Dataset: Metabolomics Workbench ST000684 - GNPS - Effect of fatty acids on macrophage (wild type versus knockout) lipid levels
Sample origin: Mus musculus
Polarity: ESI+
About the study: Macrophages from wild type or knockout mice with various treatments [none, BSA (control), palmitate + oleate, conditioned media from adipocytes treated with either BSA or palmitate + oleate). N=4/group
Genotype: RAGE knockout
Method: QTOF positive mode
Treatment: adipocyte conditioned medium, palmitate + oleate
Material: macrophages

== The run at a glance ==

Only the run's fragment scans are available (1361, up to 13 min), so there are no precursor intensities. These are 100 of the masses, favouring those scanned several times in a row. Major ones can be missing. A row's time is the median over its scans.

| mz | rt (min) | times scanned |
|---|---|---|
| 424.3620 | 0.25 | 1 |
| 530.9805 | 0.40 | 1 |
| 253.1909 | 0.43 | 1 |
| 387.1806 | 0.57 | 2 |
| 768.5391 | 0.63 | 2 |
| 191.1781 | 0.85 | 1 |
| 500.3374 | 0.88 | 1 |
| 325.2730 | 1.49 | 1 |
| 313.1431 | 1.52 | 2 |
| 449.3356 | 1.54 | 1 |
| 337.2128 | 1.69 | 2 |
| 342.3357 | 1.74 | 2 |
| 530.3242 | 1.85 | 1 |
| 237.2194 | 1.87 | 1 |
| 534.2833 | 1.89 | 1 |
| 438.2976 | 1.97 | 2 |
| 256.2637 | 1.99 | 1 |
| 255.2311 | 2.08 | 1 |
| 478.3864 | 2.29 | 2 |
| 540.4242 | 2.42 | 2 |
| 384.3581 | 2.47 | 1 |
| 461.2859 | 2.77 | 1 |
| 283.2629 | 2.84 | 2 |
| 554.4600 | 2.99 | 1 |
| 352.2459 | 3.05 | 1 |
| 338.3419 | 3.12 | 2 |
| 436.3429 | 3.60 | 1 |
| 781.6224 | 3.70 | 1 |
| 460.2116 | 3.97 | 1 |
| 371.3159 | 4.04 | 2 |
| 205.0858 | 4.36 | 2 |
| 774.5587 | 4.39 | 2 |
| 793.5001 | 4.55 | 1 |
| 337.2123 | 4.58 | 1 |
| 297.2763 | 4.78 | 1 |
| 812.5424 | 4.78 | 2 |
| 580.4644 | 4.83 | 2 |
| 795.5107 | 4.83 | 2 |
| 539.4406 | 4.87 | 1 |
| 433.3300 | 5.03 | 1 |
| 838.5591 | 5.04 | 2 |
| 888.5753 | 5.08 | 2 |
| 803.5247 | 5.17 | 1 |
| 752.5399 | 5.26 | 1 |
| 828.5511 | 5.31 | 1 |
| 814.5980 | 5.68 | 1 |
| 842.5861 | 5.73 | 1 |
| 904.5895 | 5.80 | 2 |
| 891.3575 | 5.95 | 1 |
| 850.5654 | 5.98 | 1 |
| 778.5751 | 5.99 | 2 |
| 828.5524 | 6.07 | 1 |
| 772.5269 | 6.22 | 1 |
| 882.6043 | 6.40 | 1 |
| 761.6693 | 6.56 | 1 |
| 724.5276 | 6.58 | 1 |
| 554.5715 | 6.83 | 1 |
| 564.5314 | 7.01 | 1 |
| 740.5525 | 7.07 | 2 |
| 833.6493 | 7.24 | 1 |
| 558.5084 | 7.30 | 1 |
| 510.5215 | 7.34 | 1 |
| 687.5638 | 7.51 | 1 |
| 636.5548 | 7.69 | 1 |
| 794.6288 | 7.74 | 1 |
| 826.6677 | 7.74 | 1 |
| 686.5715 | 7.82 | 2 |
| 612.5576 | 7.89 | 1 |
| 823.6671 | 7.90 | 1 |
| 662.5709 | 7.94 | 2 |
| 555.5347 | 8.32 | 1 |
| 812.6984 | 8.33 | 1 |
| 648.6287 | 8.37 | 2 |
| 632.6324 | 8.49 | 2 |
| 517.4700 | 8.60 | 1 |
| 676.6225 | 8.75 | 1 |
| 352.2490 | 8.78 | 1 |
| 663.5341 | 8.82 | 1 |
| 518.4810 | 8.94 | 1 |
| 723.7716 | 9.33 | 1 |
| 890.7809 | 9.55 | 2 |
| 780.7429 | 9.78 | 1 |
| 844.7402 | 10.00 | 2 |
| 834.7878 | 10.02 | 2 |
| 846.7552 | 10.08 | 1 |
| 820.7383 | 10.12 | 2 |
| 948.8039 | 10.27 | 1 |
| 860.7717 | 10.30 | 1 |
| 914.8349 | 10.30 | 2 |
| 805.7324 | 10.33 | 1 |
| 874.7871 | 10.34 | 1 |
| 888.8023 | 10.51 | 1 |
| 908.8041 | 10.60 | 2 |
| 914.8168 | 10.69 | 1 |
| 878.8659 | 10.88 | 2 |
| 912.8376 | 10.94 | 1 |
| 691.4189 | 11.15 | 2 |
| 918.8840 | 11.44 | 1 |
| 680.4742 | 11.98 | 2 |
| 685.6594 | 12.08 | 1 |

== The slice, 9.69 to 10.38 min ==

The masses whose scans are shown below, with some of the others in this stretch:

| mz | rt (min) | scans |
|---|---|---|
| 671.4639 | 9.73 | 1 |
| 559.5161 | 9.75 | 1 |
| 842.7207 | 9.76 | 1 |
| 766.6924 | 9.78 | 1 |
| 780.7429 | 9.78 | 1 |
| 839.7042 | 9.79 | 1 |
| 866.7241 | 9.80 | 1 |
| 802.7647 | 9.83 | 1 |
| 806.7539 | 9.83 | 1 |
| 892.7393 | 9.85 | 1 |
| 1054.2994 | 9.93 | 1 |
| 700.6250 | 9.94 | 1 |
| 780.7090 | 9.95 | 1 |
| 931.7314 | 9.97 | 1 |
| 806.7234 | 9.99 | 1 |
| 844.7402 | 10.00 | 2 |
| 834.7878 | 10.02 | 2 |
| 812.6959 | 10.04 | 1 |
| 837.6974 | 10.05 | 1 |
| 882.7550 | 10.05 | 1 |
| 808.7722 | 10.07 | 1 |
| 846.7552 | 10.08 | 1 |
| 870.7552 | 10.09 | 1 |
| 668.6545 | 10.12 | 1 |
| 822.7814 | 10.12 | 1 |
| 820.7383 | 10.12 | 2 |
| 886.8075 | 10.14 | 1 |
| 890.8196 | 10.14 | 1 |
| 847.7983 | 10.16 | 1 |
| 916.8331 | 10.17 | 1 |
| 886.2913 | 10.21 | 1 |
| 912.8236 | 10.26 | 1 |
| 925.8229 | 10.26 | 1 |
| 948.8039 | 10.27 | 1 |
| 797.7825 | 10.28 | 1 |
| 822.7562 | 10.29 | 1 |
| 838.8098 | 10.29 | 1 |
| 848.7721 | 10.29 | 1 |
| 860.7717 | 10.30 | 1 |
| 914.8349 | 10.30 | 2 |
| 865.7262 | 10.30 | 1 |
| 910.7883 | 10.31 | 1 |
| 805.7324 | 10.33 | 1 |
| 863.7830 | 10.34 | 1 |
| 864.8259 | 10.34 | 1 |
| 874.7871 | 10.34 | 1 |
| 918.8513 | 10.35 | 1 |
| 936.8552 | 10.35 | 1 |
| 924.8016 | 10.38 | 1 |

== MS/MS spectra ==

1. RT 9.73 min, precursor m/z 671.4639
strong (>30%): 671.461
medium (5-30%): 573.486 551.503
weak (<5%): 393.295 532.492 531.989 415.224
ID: A weak lead: PA 34:3, C37H67O8P, [M+H]+.
Peak assignments: m/z 551.503 C35H67O4+ | m/z 573.486 C37H65O4+ | m/z 671.461 precursor

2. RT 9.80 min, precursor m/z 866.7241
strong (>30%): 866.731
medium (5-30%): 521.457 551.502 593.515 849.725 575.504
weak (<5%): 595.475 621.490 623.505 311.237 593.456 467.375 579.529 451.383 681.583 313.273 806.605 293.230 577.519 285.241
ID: Level 4: C55H96NO6+.
Peak assignments: m/z 311.237 C22H31O+ | m/z 313.273 C19H37O3+ | m/z 521.457 C33H61O4+ | m/z 551.502 C35H67O4+ | m/z 575.504 C37H67O4+ | m/z 593.456 C39H61O4+ | m/z 593.515 C37H69O5+ | m/z 621.490 C41H65O4+ | m/z 623.505 C41H67O4+ | m/z 681.583 C45H77O4+ | m/z 849.725 C55H95NO5+• | m/z 866.731 precursor

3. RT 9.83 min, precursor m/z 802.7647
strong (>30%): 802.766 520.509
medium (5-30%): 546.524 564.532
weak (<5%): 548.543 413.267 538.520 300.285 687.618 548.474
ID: Best ion formula, uncertain: C52H100NO4+.
Peak assignments: m/z 520.509 C34H66NO2+ | m/z 538.520 C34H68NO3+ | m/z 546.524 C36H68NO2+ | m/z 548.543 C36H70NO2+ | m/z 564.532 C36H70NO3+ | m/z 802.766 precursor

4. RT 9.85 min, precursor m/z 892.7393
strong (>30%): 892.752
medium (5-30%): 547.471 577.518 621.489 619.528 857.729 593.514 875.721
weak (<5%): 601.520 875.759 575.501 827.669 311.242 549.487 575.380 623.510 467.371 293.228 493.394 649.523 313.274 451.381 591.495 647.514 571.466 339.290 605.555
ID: Ion formula C57H98NO6+; adduct and structure open.
Peak assignments: m/z 313.274 C19H37O3+ | m/z 467.371 C28H51O5+ | m/z 547.471 C35H63O4+ | m/z 549.487 C35H65O4+ | m/z 575.501 C37H67O4+ | m/z 577.518 C37H69O4+ | m/z 593.514 C37H69O5+ | m/z 601.520 C39H69O4+ | m/z 619.528 C39H71O5+ | m/z 621.489 C41H65O4+ | m/z 857.729 C57H95NO4+•

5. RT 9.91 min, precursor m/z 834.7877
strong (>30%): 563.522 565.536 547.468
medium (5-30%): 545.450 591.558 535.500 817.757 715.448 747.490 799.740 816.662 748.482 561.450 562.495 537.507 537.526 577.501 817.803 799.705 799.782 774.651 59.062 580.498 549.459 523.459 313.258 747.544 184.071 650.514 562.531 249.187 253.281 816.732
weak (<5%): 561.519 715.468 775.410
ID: Best ion formula, uncertain: C53H104NO5+. A better scan would help confirm this.

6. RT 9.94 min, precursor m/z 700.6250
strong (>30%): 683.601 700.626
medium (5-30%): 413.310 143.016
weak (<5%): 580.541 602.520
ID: [M+NH4]+ of C42H82O4S; a weak lead is octadecyl 3-(3-octadecoxy-3-oxopropyl)sulfanylpropanoate, CCCCCCCCCCCCCCCCCCOC(=O)CCSCCC(=O)OCCCCCCCCCCCCCCCCCC or something close to it.
Peak assignments: m/z 143.016 C6H7O2S+ | m/z 683.601 C42H83O4S+ | m/z 700.626 precursor

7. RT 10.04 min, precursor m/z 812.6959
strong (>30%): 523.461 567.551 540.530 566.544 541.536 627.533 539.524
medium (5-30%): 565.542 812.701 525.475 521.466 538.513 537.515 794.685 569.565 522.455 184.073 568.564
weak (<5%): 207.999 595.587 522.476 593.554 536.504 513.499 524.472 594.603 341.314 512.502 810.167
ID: A weak lead: HexCer 42:0;O3, C48H95NO9, [M+H-H2O]+.

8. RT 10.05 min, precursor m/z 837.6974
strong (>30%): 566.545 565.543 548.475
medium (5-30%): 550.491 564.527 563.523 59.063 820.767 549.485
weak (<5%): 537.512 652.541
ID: Best ion formula, uncertain: C52H94NaO6+. This ion alone may not settle the call.

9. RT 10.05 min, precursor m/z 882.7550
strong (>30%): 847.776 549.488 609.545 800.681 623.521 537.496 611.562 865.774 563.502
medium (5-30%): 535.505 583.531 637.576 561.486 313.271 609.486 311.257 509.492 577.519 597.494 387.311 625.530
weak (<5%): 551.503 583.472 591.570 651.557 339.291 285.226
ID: Best ion formula, uncertain: C56H100NO6+.
Peak assignments: m/z 311.257 C19H35O3+ | m/z 387.311 C22H43O5+ | m/z 509.492 C33H65O3+ | m/z 535.505 C35H67O3+ | m/z 549.488 C35H65O4+ | m/z 551.503 C35H67O4+ | m/z 561.486 C36H65O4+ | m/z 563.502 C36H67O4+ | m/z 577.519 C37H69O4+ | m/z 583.472 C38H63O4+ | m/z 583.531 C36H71O5+ | m/z 609.486 C40H65O4+ | m/z 609.545 C38H73O5+ | m/z 611.562 C38H75O5+ | m/z 623.521 C38H71O6+ | m/z 637.576 C40H77O5+

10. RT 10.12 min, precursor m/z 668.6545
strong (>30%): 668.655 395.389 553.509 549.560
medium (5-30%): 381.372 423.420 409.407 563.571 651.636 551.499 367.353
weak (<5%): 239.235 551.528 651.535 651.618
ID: [M+NH4]+ of C42H82O4; a weak lead is 1-O-pentadecan-7-yl 12-O-pentadecan-8-yl dodecanedioate, CCCCCCCCC(CCCCCC)OC(=O)CCCCCCCCCCC(=O)OC(CCCCCCC)CCCCCCC or something close to it. Class: Fatty Acyls.
Peak assignments: m/z 381.372 C25H49O2+ | m/z 395.389 C26H51O2+ | m/z 423.420 C28H55O2+ | m/z 549.560 C37H73O2+ | m/z 668.655 precursor

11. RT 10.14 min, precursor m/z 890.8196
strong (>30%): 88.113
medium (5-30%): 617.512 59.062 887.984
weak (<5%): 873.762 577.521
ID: Best ion formula, uncertain: C56H108NO6+. Class: Glycerolipids.
Peak assignments: m/z 577.521 C37H69O4+

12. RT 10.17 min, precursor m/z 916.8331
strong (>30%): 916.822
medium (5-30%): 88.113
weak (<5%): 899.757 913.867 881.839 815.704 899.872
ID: Best ion formula, uncertain: C58H110NO6+.

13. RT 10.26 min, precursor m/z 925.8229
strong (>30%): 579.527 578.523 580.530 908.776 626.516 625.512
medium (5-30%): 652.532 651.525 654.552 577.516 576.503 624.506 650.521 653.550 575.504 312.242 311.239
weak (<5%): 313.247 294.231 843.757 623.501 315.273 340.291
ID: Best ion formula, uncertain: C60H109O6+. This ion alone may not settle the call.

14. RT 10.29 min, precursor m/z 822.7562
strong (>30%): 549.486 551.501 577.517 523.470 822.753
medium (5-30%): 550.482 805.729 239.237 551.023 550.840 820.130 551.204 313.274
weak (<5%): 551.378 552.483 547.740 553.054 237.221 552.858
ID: triacylglycerol; TG 48:1; C51H96O6; [M+NH4]+.
Peak assignments: m/z 239.237 C16H31O+ | m/z 313.274 C19H37O3+ | m/z 523.470 C33H63O4+ | m/z 549.486 C35H65O4+ | m/z 550.482 C34H64NO4+ | m/z 551.501 C35H67O4+ | m/z 577.517 C37H69O4+ | m/z 805.729 C51H97O6+ | m/z 822.753 precursor

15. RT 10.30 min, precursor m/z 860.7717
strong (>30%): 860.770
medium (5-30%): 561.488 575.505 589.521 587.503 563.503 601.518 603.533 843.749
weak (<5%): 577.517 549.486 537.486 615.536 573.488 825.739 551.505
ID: triacylglycerol; TG 51:3; C54H98O6; [M+NH4]+. Sum composition; the individual chains are not resolved.
Peak assignments: m/z 537.486 C34H65O4+ | m/z 549.486 C35H65O4+ | m/z 561.488 C36H65O4+ | m/z 563.503 C36H67O4+ | m/z 573.488 C37H65O4+ | m/z 575.505 C37H67O4+ | m/z 577.517 C37H69O4+ | m/z 587.503 C38H67O4+ | m/z 589.521 C38H69O4+ | m/z 601.518 C39H69O4+ | m/z 603.533 C39H71O4+ | m/z 615.536 C40H71O4+ | m/z 860.770 precursor

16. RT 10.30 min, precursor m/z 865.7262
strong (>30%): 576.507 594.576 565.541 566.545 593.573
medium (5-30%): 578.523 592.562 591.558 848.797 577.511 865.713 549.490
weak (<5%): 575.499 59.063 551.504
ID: Appears at about the same time as scan 15, and the two masses fit one molecule, C54H98O6, as [M+NH4]+ there and [M+Na]+ here. So this ion is probably C54H98NaO6+.

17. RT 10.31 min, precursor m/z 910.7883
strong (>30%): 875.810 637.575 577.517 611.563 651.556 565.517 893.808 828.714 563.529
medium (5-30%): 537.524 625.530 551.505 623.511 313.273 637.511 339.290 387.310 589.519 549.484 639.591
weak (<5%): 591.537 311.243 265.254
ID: Best ion formula, uncertain: C58H104NO6+.
Peak assignments: m/z 313.273 C19H37O3+ | m/z 339.290 C21H39O3+ | m/z 387.310 C22H43O5+ | m/z 537.524 C35H69O3+ | m/z 565.517 C36H69O4+ | m/z 577.517 C37H69O4+ | m/z 589.519 C38H69O4+ | m/z 623.511 C37H69NO6+• | m/z 637.575 C40H77O5+ | m/z 639.591 C40H79O5+ | m/z 651.556 C40H75O6+

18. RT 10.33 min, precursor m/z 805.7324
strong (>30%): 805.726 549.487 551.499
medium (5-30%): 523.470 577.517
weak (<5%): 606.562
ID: Elutes with scan 14, and together they fit one molecule, C51H96O6, as [M+NH4]+ there and [M+H]+ here. That would make the ion C51H97O6+.
Peak assignments: m/z 523.470 C33H63O4+ | m/z 549.487 C35H65O4+ | m/z 577.517 C37H69O4+ | m/z 805.726 precursor

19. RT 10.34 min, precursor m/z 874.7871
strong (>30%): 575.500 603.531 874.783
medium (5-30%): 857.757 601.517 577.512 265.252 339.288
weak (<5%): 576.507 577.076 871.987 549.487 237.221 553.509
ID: Level 3: TG 52:3 | C55H100O6 | [M+NH4]+.
Peak assignments: m/z 265.252 C18H33O+ | m/z 339.288 C21H39O3+ | m/z 575.500 C37H67O4+ | m/z 601.517 C39H69O4+ | m/z 603.531 C39H71O4+ | m/z 857.757 C55H101O6+ | m/z 874.783 precursor

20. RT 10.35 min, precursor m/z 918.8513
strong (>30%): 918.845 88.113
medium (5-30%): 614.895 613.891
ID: Best ion formula, uncertain: C58H112NO6+.

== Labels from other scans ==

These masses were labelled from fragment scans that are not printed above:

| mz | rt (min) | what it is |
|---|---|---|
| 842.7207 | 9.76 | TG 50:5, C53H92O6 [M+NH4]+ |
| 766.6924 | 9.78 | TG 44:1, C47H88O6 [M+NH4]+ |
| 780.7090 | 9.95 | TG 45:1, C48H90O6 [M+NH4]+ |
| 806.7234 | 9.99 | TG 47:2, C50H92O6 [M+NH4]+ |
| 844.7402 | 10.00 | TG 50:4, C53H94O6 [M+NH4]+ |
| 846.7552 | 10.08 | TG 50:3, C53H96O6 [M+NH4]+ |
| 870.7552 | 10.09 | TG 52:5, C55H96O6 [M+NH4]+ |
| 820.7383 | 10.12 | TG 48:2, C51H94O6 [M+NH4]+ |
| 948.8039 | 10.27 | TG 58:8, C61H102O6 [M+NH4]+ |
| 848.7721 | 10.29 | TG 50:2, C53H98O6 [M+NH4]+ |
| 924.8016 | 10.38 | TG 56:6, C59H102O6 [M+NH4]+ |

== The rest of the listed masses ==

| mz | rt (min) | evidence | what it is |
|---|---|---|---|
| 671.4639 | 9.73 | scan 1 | tentatively PA 34:3, C37H67O8P [M+H]+ |
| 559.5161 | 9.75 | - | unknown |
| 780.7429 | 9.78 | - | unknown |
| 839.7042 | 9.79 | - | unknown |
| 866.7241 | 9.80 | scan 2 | C55H96NO6+ |
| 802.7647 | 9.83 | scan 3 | tentatively C52H100NO4+ |
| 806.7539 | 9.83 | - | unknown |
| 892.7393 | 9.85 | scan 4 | C57H98NO6+ |
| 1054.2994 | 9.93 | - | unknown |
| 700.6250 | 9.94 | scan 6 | tentatively octadecyl 3-(3-octadecoxy-3-oxopropyl)sulfanylpropanoate or an isomer, C42H82O4S [M+NH4]+, usually a lab contaminant |
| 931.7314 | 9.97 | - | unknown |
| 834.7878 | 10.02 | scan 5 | tentatively C53H104NO5+ |
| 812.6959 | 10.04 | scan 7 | tentatively HexCer 42:0;O3, C48H95NO9 [M+H-H2O]+ |
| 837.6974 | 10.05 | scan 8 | tentatively C52H94NaO6+ |
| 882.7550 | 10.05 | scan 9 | tentatively C56H100NO6+ |
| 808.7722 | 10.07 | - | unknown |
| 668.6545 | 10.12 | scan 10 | tentatively 1-O-pentadecan-7-yl 12-O-pentadecan-8-yl dodecanedioate or an isomer, C42H82O4 [M+NH4]+ |
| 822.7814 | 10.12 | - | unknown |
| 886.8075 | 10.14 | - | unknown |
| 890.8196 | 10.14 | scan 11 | tentatively C56H108NO6+ |
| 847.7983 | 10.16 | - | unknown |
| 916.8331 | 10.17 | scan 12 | tentatively C58H110NO6+ |
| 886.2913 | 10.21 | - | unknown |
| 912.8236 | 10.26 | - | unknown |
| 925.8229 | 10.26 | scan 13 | tentatively C60H109O6+ |
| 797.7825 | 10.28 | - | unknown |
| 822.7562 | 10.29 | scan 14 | TG 48:1, C51H96O6 [M+NH4]+ |
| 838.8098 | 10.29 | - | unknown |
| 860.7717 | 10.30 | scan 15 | TG 51:3, C54H98O6 [M+NH4]+ |
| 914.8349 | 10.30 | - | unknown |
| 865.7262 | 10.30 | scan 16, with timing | probably [M+Na]+ of the molecule that gives 860.7717 (TG 51:3) |
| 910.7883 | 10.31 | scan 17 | tentatively C58H104NO6+ |
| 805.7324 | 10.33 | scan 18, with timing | probably [M+H]+ of the molecule that gives 822.7562 (TG 48:1) |
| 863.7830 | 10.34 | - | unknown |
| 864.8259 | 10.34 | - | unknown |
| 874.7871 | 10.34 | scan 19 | TG 52:3, C55H100O6 [M+NH4]+ |
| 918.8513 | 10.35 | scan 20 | tentatively C58H112NO6+ |
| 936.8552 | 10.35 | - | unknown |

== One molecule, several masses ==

- At 10.29 min, 2 masses probably come from one molecule, TG 48:1 (C51H96O6): 822.7562 [M+NH4]+ and 805.7324 [M+H]+.
- At 10.30 min, 2 masses probably come from one molecule, TG 51:3 (C54H98O6): 860.7717 [M+NH4]+ and 865.7262 [M+Na]+.